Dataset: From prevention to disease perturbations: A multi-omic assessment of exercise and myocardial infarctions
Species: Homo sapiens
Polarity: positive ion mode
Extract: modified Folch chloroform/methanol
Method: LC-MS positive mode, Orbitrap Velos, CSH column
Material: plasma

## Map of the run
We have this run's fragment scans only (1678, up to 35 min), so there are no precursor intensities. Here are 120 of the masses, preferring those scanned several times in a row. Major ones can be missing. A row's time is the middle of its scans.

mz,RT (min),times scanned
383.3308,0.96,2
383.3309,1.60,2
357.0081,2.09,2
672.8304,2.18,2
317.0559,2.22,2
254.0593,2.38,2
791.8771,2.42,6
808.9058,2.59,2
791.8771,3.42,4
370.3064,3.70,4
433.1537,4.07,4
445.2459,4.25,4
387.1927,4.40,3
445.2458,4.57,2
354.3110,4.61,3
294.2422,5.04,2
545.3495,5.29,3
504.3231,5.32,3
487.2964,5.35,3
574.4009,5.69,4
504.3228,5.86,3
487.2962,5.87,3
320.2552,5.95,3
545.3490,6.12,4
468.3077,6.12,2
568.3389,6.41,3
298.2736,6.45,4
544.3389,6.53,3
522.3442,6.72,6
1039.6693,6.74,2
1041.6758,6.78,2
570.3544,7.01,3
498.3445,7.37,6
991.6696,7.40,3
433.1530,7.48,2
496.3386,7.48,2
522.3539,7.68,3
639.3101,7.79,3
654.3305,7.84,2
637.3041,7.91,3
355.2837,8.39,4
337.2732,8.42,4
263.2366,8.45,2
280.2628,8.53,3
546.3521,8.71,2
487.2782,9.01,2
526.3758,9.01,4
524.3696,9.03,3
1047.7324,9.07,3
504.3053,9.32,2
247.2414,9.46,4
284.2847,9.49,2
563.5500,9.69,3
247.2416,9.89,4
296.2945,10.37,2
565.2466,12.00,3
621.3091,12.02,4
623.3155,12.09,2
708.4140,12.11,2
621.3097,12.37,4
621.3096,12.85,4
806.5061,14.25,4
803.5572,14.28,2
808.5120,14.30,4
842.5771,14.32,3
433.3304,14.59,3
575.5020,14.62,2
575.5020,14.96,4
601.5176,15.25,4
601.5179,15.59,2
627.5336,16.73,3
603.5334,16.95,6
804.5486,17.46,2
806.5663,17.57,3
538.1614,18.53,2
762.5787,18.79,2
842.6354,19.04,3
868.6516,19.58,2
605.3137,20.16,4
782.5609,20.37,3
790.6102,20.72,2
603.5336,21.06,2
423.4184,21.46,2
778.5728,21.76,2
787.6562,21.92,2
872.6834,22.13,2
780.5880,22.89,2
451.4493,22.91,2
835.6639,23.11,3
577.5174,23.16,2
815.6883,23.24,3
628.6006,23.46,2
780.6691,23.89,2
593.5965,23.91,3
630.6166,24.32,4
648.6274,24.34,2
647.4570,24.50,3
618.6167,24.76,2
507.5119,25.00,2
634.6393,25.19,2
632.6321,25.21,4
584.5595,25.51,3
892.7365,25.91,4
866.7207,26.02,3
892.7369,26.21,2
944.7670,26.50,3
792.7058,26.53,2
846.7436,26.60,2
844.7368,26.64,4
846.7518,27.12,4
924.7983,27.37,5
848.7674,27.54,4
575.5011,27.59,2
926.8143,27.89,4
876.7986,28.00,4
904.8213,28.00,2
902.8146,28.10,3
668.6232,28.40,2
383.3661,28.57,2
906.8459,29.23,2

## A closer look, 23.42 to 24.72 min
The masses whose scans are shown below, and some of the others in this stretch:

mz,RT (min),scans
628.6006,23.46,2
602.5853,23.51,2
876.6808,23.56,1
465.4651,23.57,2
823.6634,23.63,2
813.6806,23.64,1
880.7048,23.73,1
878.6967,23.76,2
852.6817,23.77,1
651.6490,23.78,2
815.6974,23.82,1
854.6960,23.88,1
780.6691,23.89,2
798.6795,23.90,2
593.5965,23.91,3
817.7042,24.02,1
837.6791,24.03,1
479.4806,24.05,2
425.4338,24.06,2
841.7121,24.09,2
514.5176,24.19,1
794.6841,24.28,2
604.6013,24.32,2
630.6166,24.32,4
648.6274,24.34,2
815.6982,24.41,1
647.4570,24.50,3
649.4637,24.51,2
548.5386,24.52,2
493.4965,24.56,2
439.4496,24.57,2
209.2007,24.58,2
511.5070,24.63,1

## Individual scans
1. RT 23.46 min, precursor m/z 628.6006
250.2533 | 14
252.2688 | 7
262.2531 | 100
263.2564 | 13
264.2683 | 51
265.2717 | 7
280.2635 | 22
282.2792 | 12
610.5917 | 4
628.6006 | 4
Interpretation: [M+H-H2O]+ of Cer 42:3;O2, C42H79NO3 (rule-based lipid annotation).
Peak assignments: 628.6006: C42H78NO2+ (precursor); 282.2792: C18H36NO+; 280.2635: C18H34NO+; 264.2683: C18H34N+; 262.2531: C18H32N+; 252.2688: C17H34N+; 250.2533: C17H32N+

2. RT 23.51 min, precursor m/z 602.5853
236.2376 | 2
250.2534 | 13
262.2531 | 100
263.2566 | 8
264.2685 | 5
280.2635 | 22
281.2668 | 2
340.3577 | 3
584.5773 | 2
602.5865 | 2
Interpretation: The ion is C40H76NO2+. Estimated probability 1.00. Class: Fatty Acyls.
Peak assignments: 602.5865: C40H76NO2+ (precursor); 280.2635: C18H34NO+; 264.2685: C18H34N+; 262.2531: C18H32N+; 250.2534: C17H32N+

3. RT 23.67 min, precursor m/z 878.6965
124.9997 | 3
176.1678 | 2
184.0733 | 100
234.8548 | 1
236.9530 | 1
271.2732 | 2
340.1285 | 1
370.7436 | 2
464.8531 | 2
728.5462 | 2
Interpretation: [M+H]+ of PC O-44:5, C52H96NO7P (rule-based lipid annotation).
Peak assignments: 184.0733: C5H15NO4P+

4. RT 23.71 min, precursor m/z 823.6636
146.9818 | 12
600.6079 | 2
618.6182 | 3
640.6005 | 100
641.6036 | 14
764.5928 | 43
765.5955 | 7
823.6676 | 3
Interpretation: Ion C46H93N2NaO6P+, likely [M+Na]+ of C46H93N2O6P; structure open. Estimated probability 0.92. Class: Sphingolipids.
Peak assignments: 823.6676: C46H93N2NaO6P+ (precursor); 764.5928: C43H84NNaO6P+ (loss of C3H9N); 146.9818: C2H5NaO4P+

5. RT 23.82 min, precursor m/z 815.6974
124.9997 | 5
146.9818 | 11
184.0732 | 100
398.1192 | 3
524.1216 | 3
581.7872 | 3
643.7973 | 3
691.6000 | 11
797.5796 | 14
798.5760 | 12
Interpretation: Lipid SM 42:1;O2 (C47H95N2O6P, [M+H]+); chains and positions are not fixed. Estimated probability 0.97.
Peak assignments: 691.6000: C40H84O6P+ (loss of C7H12N2); 184.0732: C5H15NO4P+; 124.9997: C2H6O4P+

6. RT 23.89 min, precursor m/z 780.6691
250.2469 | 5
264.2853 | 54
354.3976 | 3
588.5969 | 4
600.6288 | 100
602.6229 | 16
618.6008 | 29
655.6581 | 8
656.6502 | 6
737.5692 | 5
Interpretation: The ion is C47H90NO7+. A better scan would help confirm this.

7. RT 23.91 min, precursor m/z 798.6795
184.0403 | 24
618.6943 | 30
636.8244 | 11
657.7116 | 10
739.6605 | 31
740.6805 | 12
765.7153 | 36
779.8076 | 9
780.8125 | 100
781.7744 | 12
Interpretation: The ion is C47H92NO8+. A better scan would help confirm this.

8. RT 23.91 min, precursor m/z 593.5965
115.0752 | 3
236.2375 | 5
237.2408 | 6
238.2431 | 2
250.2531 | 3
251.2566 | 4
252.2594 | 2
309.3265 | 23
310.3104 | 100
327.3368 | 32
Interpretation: [M+H]+ of C38H76N2O2; probably CCCCCCCCCCCCCCCCCC(=O)NCCNC(=O)CCCCCCCCCCCCCCCCC or a near isomer. Estimated probability 0.74.
Peak assignments: 327.3368: C20H43N2O+; 310.3104: C20H40NO+; 309.3265: C20H41N2+; 236.2375: C16H30N+

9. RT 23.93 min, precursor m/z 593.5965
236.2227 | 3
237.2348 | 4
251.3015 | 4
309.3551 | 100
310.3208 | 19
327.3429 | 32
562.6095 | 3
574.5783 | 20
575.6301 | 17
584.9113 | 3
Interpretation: Tentative composition C38H77N2O2+. A better scan would help confirm this. Some main peaks are unassigned, so the spectrum may be mixed.

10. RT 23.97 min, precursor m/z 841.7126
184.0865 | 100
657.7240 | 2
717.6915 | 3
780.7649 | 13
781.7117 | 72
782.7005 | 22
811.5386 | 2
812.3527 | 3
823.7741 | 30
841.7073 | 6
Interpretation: Probably SM 44:2;O2, C49H97N2O6P, as [M+H]+. A better scan would help confirm this. Estimated probability 0.81.

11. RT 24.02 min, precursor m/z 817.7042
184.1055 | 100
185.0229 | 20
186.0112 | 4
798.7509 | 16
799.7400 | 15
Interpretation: Tentative composition C47H96N2O6P+. The selected precursor is its M+2 isotope peak.

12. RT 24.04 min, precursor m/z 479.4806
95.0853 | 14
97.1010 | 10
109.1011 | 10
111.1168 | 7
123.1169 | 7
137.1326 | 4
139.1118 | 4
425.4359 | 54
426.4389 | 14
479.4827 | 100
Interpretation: Tentative composition C32H63O2+. Estimated probability 0.58.
Peak assignments: 479.4827: C32H63O2+ (precursor); 425.4359: C28H57O2+ (loss of C4H6); 139.1118: C9H15O+; 137.1326: C10H17+; 123.1169: C9H15+; 111.1168: C8H15+; 109.1011: C8H13+; 97.1010: C7H13+; 95.0853: C7H11+

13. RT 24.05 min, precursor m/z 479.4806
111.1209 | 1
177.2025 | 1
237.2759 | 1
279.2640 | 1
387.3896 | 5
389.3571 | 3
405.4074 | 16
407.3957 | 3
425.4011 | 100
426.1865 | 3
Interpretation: Tentative composition C32H63O2+. This ion alone may not settle the call. Some main peaks are unassigned, so the spectrum may be mixed.

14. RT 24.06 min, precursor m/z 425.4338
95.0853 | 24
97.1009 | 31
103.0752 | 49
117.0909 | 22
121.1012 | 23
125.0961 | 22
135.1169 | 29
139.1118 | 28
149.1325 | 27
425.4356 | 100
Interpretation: The ion is C28H57O2+. Estimated probability 0.98.
Peak assignments: 425.4356: C28H57O2+ (precursor); 149.1325: C11H17+; 139.1118: C9H15O+; 135.1169: C10H15+; 125.0961: C8H13O+; 121.1012: C9H13+; 117.0909: C6H13O2+; 103.0752: C5H11O2+; 97.1009: C7H13+; 95.0853: C7H11+

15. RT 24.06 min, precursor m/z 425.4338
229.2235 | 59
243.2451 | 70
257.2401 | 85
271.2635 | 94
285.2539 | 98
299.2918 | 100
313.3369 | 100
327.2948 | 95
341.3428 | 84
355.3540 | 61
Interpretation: Tentative composition C28H57O2+. Some main peaks are unassigned, so the spectrum may be mixed.

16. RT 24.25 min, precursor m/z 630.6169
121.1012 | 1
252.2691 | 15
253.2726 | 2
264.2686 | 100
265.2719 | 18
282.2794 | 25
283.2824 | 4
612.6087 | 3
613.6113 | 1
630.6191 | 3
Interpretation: Level 3: Cer 18:1;O2/24:1 | C42H81NO3 | [M+H-H2O]+.
Peak assignments: 630.6191: C42H80NO2+ (precursor); 282.2794: C18H36NO+; 264.2686: C18H34N+; 252.2691: C17H34N+

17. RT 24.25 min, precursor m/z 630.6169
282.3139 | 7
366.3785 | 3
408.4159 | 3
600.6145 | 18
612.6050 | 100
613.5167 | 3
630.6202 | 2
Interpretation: Ion C42H80NO2+, likely [M+H-H2O]+ of C42H81NO3; structure open. A better scan would help confirm this. Estimated probability 0.75.
Peak assignments: 630.6202: C42H80NO2+ (precursor); 612.6050: C42H78NO+ (loss of H2O)

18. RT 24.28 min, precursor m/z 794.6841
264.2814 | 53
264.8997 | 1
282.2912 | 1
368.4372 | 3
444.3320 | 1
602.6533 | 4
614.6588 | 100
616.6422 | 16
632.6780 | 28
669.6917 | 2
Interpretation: Ion C48H92NO7+, likely [M+H-H2O]+ of C48H93NO8; structure open. A better scan would help confirm this. Estimated probability 0.92.
Peak assignments: 614.6588: C43H84N+ (loss of C5H8O7)

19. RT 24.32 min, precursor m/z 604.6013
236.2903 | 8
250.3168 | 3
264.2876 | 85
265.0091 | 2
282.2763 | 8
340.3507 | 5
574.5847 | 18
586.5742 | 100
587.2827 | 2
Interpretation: Tentative composition C40H78NO2+. A better scan would help confirm this. Some main peaks are unassigned, so the spectrum may be mixed.

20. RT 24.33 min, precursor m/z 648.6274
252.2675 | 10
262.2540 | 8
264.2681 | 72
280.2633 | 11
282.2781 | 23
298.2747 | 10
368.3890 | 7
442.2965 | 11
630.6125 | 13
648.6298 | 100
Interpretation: Comes out with scan 16, and the two masses fit one molecule, C42H81NO3, as [M+H-H2O]+ there and [M+H]+ here. Fragments are those of a ceramide. Mass fits Cer 18:1;O2/24:1, C42H81NO3, as [M+H]+.
Peak assignments: 648.6298: C42H82NO3+ (precursor); 368.3890: C24H50NO+; 298.2747: C18H36NO2+; 282.2781: C18H36NO+; 280.2633: C18H34NO+; 264.2681: C18H34N+; 262.2540: C18H32N+; 252.2675: C17H34N+

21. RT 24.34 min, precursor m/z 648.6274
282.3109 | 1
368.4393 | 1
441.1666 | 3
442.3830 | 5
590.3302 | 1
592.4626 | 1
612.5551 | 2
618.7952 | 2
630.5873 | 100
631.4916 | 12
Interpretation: Appears at about the same time as scan 16, and the two masses fit one molecule, C42H81NO3, as [M+H-H2O]+ there and [M+H]+ here. The ion is then C42H82NO3+.

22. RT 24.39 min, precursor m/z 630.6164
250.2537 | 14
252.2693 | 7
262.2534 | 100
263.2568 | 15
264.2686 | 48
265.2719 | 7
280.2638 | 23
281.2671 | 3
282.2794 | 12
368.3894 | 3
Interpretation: The ion is C42H80NO2+. Estimated probability 1.00. Class: Fatty Acyls.
Peak assignments: 282.2794: C18H36NO+; 280.2638: C18H34NO+; 264.2686: C18H34N+; 262.2534: C18H32N+; 252.2693: C17H34N+; 250.2537: C17H32N+

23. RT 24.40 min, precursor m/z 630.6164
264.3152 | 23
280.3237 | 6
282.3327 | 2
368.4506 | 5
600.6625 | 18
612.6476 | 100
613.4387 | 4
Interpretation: The ion is C42H80NO2+. A better scan would help confirm this. Some main peaks are unassigned, so the spectrum may be mixed.

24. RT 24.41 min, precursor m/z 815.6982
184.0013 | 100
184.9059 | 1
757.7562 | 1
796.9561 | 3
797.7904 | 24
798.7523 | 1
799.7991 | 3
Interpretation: Probably SM 42:1;O2, C47H95N2O6P, as [M+H]+. A better scan would help confirm this. Estimated probability 0.72.
Peak assignments: 184.0013: C3H7NO6P+

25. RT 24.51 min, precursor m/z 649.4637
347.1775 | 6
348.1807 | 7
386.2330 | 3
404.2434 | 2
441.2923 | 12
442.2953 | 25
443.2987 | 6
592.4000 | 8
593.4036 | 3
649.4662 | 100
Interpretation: Tentative composition C42H64O3P+. The selected precursor is its M+2 isotope peak.

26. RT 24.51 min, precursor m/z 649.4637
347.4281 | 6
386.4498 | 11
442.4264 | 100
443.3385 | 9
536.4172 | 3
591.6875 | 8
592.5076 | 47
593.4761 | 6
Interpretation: The ion is C42H64O3P+. The selected precursor is its M+2 isotope peak.

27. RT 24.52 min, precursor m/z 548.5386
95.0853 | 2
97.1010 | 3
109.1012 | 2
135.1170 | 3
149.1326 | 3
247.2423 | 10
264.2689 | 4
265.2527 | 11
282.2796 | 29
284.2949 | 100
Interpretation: The ion is C36H70NO2+. Estimated probability 1.00. Class: Fatty Acyls.
Peak assignments: 284.2949: C18H38NO+; 282.2796: C18H36NO+; 265.2527: C18H33O+; 247.2423: C18H31+

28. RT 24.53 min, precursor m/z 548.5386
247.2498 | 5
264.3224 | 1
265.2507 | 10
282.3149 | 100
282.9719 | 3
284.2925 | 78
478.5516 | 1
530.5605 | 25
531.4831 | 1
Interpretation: Tentatively the lipid Cer 36:1;O2 (C36H71NO3, [M+H-H2O]+).

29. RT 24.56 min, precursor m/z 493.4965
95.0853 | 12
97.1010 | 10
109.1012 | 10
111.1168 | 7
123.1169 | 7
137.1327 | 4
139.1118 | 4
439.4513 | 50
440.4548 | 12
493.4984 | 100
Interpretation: Tentative composition C33H65O2+. A better scan would help confirm this. Estimated probability 0.71.
Peak assignments: 493.4984: C33H65O2+ (precursor); 439.4513: C29H59O2+ (loss of C4H6); 139.1118: C9H15O+; 137.1327: C10H17+; 123.1169: C9H15+; 111.1168: C8H15+; 109.1012: C8H13+; 97.1010: C7H13+; 95.0853: C7H11+

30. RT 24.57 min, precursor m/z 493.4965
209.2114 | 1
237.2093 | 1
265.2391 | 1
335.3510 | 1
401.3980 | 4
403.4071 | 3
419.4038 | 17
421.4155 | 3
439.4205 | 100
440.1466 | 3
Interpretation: Tentative composition C33H65O2+. A better scan would help confirm this. Some main peaks are unassigned, so the spectrum may be mixed.

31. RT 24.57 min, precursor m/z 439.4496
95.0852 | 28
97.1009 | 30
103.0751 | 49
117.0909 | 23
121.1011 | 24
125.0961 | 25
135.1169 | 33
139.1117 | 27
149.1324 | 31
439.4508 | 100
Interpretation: Ion C29H59O2+, likely [M+H]+ of C29H58O2; structure open. Estimated probability 0.95. Class: Fatty Acyls.
Peak assignments: 439.4508: C29H59O2+ (precursor); 149.1324: C11H17+; 139.1117: C9H15O+; 135.1169: C10H15+; 125.0961: C8H13O+; 121.1011: C9H13+; 117.0909: C6H13O2+; 103.0751: C5H11O2+; 97.1009: C7H13+; 95.0852: C7H11+
Possible structures for C29H58O2 [M+H]+ (probability): Methyl octacosanoate, CCCCCCCCCCCCCCCCCCCCCCCCCCCC(=O)OC, p=0.24; ethyl heptacosanoate, CCCCCCCCCCCCCCCCCCCCCCCCCCC(=O)OCC, p=0.04; pentyl tetracosanoate, CCCCCCCCCCCCCCCCCCCCCCCC(=O)OCCCCC, p=0.04; not listed, p=0.68

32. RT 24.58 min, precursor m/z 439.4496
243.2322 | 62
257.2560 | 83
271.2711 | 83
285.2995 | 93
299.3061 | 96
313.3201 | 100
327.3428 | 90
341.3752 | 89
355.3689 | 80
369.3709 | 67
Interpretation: The ion is C29H59O2+. A better scan would help confirm this. Some main peaks are unassigned, so the spectrum may be mixed.

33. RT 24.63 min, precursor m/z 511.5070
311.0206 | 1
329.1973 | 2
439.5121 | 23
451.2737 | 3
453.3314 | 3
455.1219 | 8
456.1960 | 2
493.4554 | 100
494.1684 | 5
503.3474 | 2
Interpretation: Tentative composition C33H67O3+. A better scan would help confirm this. Some main peaks are unassigned, so the spectrum may be mixed.

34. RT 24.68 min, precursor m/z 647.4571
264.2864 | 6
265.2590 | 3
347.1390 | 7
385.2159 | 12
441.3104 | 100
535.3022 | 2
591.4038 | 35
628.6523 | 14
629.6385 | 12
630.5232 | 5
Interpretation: The ion is C42H64O3P+. A better scan would help confirm this.

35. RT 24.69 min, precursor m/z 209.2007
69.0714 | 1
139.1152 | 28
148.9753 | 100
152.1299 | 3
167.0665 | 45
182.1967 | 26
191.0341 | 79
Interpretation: The ion is C13H25N2+. A better scan would help confirm this. Some main peaks are unassigned, so the spectrum may be mixed.

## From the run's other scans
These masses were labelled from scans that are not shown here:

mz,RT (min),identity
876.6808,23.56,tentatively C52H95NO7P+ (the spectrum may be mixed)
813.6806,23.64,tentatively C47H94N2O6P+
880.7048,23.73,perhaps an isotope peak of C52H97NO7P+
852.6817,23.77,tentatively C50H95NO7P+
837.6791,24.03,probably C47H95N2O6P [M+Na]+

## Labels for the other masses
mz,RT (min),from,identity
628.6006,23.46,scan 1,"Cer 42:3;O2, C42H79NO3 [M+H-H2O]+"
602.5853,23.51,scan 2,C40H76NO2+
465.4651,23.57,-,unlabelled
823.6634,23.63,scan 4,probably C46H93N2O6P [M+Na]+
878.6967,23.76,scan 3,"PC O-44:5, C52H96NO7P [M+H]+"
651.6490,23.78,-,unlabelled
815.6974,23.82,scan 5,"SM 42:1;O2, C47H95N2O6P [M+H]+"
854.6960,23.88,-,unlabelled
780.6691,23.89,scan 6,probably C47H90NO7+
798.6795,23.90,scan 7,probably C47H92NO8+
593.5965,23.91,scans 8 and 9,"likely CCCCCCCCCCCCCCCCCC(=O)NCCNC(=O)CCCCCCCCCCCCCCCCC or an isomer, C38H76N2O2 [M+H]+, usually a lab contaminant"
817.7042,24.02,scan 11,perhaps an isotope peak of C47H96N2O6P+
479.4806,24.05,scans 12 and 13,tentatively C32H63O2+
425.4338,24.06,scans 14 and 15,C28H57O2+
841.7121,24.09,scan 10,"likely SM 44:2;O2, C49H97N2O6P [M+H]+"
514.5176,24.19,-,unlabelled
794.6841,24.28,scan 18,probably C48H93NO8 [M+H-H2O]+
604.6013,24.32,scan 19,tentatively C40H78NO2+ (the spectrum may be mixed)
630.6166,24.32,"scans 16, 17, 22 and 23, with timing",probably [M+H-H2O]+ of the molecule that gives 648.6274 (Cer 18:1;O2/24:1)
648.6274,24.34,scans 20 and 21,"Cer 18:1;O2/24:1, C42H81NO3 [M+H]+"
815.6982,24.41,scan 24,"likely SM 42:1;O2, C47H95N2O6P [M+H]+"
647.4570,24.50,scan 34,probably C42H64O3P+
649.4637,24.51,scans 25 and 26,perhaps an isotope peak of C42H64O3P+
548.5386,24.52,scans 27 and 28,"tentatively Cer 36:1;O2, C36H71NO3 [M+H-H2O]+"
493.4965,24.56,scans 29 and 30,tentatively C33H65O2+
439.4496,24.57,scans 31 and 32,probably C29H58O2 [M+H]+
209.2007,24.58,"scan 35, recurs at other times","probably C13H25N2+ (the spectrum may be mixed) (perhaps background, or a peak's tail)"
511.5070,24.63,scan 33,tentatively C33H67O3+ (the spectrum may be mixed)

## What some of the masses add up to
- At 24.34 min, 2 masses probably come from one molecule, Cer 18:1;O2/24:1 (C42H81NO3): 648.6274 [M+H]+ and 630.6166 [M+H-H2O]+.